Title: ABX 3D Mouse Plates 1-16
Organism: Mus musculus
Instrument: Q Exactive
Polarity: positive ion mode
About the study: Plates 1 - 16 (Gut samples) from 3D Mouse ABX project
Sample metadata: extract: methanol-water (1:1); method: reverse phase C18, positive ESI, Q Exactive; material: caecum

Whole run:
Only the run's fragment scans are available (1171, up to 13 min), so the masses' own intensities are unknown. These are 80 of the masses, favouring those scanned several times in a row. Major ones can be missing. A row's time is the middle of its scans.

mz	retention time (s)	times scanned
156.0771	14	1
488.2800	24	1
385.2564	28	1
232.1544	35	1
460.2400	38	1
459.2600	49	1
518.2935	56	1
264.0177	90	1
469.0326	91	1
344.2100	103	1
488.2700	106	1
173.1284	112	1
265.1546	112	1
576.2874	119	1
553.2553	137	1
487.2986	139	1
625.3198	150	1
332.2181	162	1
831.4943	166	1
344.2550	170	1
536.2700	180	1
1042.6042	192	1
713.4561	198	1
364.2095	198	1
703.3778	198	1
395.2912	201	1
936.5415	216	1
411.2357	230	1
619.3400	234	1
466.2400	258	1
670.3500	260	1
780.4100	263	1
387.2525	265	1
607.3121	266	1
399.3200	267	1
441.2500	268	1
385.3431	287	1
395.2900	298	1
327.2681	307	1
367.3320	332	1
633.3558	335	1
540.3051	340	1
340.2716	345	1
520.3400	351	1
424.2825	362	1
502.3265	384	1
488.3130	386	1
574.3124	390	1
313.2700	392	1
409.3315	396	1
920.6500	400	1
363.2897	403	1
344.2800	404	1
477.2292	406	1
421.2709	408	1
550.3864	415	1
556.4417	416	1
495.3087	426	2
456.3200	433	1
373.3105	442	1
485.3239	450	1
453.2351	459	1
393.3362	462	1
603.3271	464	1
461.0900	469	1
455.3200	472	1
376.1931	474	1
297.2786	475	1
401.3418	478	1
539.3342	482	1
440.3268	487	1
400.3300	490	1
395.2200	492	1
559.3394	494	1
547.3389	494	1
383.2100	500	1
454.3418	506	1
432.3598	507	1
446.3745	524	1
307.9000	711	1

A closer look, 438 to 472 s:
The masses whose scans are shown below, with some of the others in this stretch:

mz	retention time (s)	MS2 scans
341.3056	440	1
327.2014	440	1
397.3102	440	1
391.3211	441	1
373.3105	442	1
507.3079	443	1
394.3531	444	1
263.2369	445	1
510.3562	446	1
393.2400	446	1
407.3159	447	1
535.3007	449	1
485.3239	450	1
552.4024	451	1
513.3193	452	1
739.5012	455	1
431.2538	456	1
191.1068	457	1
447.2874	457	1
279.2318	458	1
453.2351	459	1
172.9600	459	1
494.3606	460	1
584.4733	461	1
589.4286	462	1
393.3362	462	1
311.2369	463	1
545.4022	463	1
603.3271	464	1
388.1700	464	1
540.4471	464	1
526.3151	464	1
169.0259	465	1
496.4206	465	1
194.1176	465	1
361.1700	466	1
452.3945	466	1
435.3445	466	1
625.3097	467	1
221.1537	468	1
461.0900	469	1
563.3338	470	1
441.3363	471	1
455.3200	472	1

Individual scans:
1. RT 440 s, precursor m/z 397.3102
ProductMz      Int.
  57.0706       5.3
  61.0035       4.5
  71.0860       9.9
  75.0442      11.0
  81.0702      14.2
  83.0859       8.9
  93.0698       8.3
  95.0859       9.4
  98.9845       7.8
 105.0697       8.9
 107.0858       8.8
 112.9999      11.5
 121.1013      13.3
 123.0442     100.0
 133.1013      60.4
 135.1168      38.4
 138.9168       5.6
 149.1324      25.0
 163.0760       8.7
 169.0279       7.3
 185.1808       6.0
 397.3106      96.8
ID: Ion formula probably C27H41O2+. Estimated probability 0.59.
Peak formulas, by exact mass:
- 397.3106 precursor
- 163.0760 C10H11O2+
- 149.1324 C11H17+
- 135.1168 C10H15+
- 133.1013 C10H13+
- 123.0442 C7H7O2+
- 121.1013 C9H13+
- 107.0858 C8H11+
- 105.0697 C8H9+
- 95.0859 C7H11+
- 93.0698 C7H9+
- 83.0859 C6H11+
- 81.0702 C6H9+
- 75.0442 C3H7O2+
- 71.0860 C5H11+
- 57.0706 C4H9+

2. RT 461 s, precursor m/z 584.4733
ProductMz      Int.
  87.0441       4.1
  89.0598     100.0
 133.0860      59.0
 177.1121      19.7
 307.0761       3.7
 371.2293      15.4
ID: Tentatively CCCCCCCCCCCCCCOCCOCCOCCOCCOCCOCCOCCOCCO or a related isomer (C30H62O9, [M+NH4]+). Estimated probability 0.60. Likely class: Organooxygen compounds.
Peak formulas, by exact mass:
- 371.2293 C16H35O9+
- 177.1121 C8H17O4+
- 133.0860 C6H13O3+
- 89.0598 C4H9O2+
- 87.0441 C4H7O2+

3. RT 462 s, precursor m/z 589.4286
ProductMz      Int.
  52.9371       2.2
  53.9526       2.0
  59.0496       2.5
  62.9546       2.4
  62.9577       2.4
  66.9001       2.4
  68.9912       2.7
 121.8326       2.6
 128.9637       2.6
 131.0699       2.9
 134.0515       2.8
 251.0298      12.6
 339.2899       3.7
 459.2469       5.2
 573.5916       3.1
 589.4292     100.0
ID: Comes out with scan 2, and the two masses fit one molecule, C30H62O9, as [M+NH4]+ there and [M+Na]+ here. So this ion is probably C30H62NaO9+.

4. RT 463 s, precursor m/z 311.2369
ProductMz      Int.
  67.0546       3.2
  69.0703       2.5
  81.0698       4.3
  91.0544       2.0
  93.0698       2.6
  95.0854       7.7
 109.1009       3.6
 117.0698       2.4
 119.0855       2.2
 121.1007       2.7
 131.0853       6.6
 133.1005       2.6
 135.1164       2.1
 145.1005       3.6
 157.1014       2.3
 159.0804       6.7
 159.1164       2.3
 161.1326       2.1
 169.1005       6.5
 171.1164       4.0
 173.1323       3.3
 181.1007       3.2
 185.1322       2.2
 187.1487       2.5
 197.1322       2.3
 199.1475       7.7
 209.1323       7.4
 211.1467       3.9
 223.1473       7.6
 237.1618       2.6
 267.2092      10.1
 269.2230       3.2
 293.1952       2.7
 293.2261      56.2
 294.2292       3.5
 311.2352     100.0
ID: Mass differences fit H2O to 293.2261. Ranked ion formulas (unconfirmed): C22H31O+, score 0.96. Assuming C22H31O+: fragment formulas: 293.2261 C22H29+, 209.1323 C16H17+, 199.1475 C15H19+, 197.1322 C15H17+, 187.1487 C14H19+, 181.1007 C14H13+, 173.1323 C13H17+, 171.1164 C13H15+, 169.1005 C13H13+, 159.1164 C12H15+, 159.0804 C11H11O+, 157.1014 C12H13+, 145.1005 C11H13+, 133.1005 C10H13+, 131.0853 C10H11+, 121.1007 C9H13+, 119.0855 C9H11+, 117.0698 C9H9+, 109.1009 C8H13+, 95.0854 C7H11+, 93.0698 C7H9+, 81.0698 C6H9+, 69.0703 C5H9+, 67.0546 C5H7+.

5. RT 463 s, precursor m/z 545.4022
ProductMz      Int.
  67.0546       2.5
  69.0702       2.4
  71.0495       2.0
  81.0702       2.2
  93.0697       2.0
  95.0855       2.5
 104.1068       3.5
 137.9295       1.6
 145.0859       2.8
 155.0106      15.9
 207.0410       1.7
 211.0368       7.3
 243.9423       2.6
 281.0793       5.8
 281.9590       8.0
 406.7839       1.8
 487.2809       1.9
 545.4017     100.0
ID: Composition C28H58NaO8+; not identified further. This ion alone may not settle the call.

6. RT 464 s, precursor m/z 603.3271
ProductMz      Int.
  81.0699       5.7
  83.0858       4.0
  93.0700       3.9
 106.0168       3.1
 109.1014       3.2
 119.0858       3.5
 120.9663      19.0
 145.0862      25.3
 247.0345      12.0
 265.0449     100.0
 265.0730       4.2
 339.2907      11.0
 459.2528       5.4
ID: Ion formula probably C28H53NaO10P+.
Peak formulas, by exact mass:
- 459.2528 C23H40O7P+
- 339.2907 C21H39O3+
- 265.0449 C7H15NaO7P+
- 247.0345 C7H13NaO6P+
- 145.0862 C7H13O3+
- 83.0858 C6H11+
- 81.0699 C6H9+

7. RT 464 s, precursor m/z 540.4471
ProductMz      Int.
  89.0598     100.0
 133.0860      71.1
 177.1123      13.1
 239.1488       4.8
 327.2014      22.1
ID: Tentatively CCCCCCCCCCCCCCOCCOCCOCCOCCOCCOCCOCCO or a related isomer (C28H58O8, [M+NH4]+). Estimated probability 0.61. Likely class: Organooxygen compounds.
Peak formulas, by exact mass:
- 327.2014 C14H31O8+
- 239.1488 C10H23O6+

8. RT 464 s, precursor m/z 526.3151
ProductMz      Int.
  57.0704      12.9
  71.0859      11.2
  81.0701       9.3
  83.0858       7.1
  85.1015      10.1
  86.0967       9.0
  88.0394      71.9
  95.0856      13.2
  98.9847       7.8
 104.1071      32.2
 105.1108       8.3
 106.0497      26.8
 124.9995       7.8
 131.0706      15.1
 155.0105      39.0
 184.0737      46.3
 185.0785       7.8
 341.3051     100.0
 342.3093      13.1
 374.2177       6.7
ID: Tentatively the lipid LPS 18:0 (C24H48NO9P, [M+H]+). Estimated probability 0.91.
Peak formulas, by exact mass:
- 341.3051 C21H41O3+ (C3H8NO6P lost)
- 184.0737 C5H15NO4P+
- 155.0105 C3H8O5P+
- 131.0706 C6H11O3+
- 124.9995 C2H6O4P+
- 106.0497 C3H8NO3+
- 104.1071 C5H14NO+
- 98.9847 H4O4P+
- 95.0856 C7H11+
- 88.0394 C3H6NO2+
- 86.0967 C5H12N+
- 85.1015 C6H13+
- 83.0858 C6H11+
- 81.0701 C6H9+
- 71.0859 C5H11+
- 57.0704 C4H9+

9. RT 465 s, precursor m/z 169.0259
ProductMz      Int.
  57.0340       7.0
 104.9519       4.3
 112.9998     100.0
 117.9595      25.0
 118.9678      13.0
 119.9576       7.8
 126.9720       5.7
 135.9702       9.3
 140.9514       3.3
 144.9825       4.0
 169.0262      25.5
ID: Low-mass fragments fit 57.0340 C3H5O+. Ranked ion formulas (unconfirmed): C4H10O5P+, score 0.25.

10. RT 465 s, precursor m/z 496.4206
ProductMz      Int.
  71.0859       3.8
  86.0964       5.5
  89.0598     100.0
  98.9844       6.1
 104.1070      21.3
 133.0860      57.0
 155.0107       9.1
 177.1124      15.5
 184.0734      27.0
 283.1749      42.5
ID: Ion formula probably C26H58NO7+. A better scan would help confirm this. Estimated probability 0.90.
Peak formulas, by exact mass:
- 283.1749 C12H27O7+

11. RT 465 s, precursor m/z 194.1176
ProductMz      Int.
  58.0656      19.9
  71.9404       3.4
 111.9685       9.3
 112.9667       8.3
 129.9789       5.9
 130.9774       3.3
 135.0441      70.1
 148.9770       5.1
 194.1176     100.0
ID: C11H16NO2+; most likely C11H16NO2 as [M]+. No structure assigned. Estimated probability 0.73.
Peak formulas, by exact mass:
- 194.1176 precursor
- 135.0441 C8H7O2+ (C3H9N lost)
- 58.0656 C3H8N+ (C8H8O2 lost)
Candidates for C11H16NO2 [M]+, with the chance of each:
- (4-carboxyphenyl)methyl-trimethylazanium, C[N+](C)(C)Cc1ccc(C(=O)O)cc1 0.39
- none of these 0.61

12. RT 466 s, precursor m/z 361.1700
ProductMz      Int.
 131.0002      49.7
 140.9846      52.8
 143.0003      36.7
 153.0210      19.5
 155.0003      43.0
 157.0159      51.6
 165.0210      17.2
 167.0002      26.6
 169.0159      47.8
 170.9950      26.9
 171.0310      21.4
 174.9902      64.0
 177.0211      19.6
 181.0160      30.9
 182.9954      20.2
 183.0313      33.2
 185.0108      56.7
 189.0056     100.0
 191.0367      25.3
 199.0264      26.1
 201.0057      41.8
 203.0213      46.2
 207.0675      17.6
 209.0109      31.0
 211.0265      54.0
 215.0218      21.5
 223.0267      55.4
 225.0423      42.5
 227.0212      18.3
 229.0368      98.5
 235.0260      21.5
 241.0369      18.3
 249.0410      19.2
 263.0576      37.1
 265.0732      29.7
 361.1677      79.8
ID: Probably not a sample metabolite as such: nickel adduct ion, NiC17H35O2S+. Estimated probability 0.69.

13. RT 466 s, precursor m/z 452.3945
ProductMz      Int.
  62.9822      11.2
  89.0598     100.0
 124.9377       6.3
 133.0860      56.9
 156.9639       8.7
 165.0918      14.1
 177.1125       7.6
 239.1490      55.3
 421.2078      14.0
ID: C24H54NO6+; most likely C24H50O6 as [M+NH4]+. No structure assigned. Estimated probability 0.77.
Peak formulas, by exact mass:
- 239.1490 C10H23O6+
- 165.0918 C10H13O2+
Candidates for C24H50O6 [M+NH4]+, with the chance of each:
- CCCCCCCCCCCCCCOCCOCCOCCOCCOCCO 0.47
- none of these 0.53

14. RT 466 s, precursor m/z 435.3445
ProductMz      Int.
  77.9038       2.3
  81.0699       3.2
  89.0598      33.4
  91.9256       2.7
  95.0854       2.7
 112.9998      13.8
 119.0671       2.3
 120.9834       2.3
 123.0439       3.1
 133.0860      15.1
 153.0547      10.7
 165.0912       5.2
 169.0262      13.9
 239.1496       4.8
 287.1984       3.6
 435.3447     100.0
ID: Low-mass fragments fit 153.0547 C8H9O3+, 133.0860 C6H13O3+, 95.0854 C7H11+, 89.0598 C4H9O2+, 81.0699 C6H9+. Often a marker: 133.0860 (polyethylene glycol unit), 89.0598 (polyethylene glycol unit); isomers are possible.

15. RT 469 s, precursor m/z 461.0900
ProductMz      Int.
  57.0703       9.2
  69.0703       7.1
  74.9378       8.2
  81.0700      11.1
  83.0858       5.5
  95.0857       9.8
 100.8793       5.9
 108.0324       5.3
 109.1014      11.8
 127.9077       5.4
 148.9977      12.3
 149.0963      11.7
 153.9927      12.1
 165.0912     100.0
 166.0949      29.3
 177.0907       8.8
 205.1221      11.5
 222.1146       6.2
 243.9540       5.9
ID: Low-mass fragments fit 149.0963 C10H13O+, 109.1014 C8H13+, 95.0857 C7H11+, 83.0858 C6H11+, 81.0700 C6H9+, 69.0703 C5H9+, 57.0703 C4H9+.

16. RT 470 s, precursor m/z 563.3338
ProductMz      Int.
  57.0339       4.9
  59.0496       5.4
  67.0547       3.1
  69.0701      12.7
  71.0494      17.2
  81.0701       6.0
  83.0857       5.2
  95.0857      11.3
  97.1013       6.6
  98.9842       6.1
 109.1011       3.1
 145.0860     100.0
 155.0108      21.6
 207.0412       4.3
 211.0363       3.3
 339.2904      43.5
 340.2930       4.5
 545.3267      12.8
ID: Ion formula probably C28H52O9P+. Estimated probability 0.65.
Peak formulas, by exact mass:
- 545.3267 C28H50O8P+ (H2O lost)
- 339.2904 C21H39O3+
- 207.0412 C7H12O5P+
- 155.0108 C3H8O5P+
- 145.0860 C7H13O3+
- 98.9842 H4O4P+
- 97.1013 C7H13+
- 95.0857 C7H11+
- 83.0857 C6H11+
- 81.0701 C6H9+
- 71.0494 C4H7O+
- 69.0701 C5H9+
- 59.0496 C3H7O+
- 57.0339 C3H5O+

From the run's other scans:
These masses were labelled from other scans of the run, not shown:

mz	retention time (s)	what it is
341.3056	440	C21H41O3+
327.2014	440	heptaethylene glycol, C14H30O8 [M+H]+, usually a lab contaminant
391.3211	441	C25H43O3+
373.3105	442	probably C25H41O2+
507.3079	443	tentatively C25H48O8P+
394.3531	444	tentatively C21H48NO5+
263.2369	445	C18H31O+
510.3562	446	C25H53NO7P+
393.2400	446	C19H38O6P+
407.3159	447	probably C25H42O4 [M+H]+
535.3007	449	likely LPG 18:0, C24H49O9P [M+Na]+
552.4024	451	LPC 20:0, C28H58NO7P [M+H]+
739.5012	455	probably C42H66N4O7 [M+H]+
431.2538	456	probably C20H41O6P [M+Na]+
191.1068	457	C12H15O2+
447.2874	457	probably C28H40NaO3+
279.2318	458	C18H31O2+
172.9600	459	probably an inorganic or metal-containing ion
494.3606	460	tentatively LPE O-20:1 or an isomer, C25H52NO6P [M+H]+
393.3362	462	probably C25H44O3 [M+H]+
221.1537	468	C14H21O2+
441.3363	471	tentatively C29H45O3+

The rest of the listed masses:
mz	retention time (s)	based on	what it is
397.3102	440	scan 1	tentatively C27H41O2+
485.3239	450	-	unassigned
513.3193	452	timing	probably [M+H]+ of the molecule that gives 535.3007 (likely LPG 18:0)
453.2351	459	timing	probably [M+2Na-H]+ of the molecule that gives 431.2538 (C20H41O6P)
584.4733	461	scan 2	tentatively CCCCCCCCCCCCCCOCCOCCOCCOCCOCCOCCOCCOCCO or an isomer, C30H62O9 [M+NH4]+, usually a lab contaminant
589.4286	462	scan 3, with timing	probably [M+Na]+ of the molecule that gives 584.4733 (tentatively CCCCCCCCCCCCCCOCCOCCOCCOCCOCCOCCOCCOCCO or an isomer), usually a lab contaminant
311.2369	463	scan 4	unassigned
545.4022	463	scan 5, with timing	probably [M+Na]+ of the molecule that gives 540.4471 (tentatively CCCCCCCCCCCCCCOCCOCCOCCOCCOCCOCCOCCO or an isomer), usually a lab contaminant
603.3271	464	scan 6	tentatively C28H53NaO10P+
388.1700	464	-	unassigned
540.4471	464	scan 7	tentatively CCCCCCCCCCCCCCOCCOCCOCCOCCOCCOCCOCCO or an isomer, C28H58O8 [M+NH4]+, usually a lab contaminant
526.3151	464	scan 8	tentatively LPS 18:0, C24H48NO9P [M+H]+
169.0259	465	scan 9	unassigned
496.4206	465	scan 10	tentatively C26H58NO7+, in a PEG-type series, so probably a contaminant
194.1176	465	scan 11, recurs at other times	probably C11H16NO2 [M]+ (perhaps background, or a peak's tail)
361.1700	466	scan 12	probably a nickel adduct ion
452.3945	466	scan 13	probably C24H50O6 [M+NH4]+, in a PEG-type series, so probably a contaminant
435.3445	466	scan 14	unassigned
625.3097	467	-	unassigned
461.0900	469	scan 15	unassigned
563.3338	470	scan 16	tentatively C28H52O9P+
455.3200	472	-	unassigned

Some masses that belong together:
- At 449 s, 2 masses probably come from one molecule, likely LPG 18:0 (C24H49O9P): 535.3007 [M+Na]+ and 513.3193 [M+H]+.
- At 456 s, 2 masses probably come from one molecule, C20H41O6P: 431.2538 [M+Na]+ and 453.2351 [M+2Na-H]+.
- At 461 s, 2 masses probably come from one molecule, tentatively CCCCCCCCCCCCCCOCCOCCOCCOCCOCCOCCOCCOCCO or an isomer (C30H62O9), usually a lab contaminant: 584.4733 [M+NH4]+ and 589.4286 [M+Na]+.
- At 464 s, 2 masses probably come from one molecule, tentatively CCCCCCCCCCCCCCOCCOCCOCCOCCOCCOCCOCCO or an isomer (C28H58O8), usually a lab contaminant: 540.4471 [M+NH4]+ and 545.4022 [M+Na]+.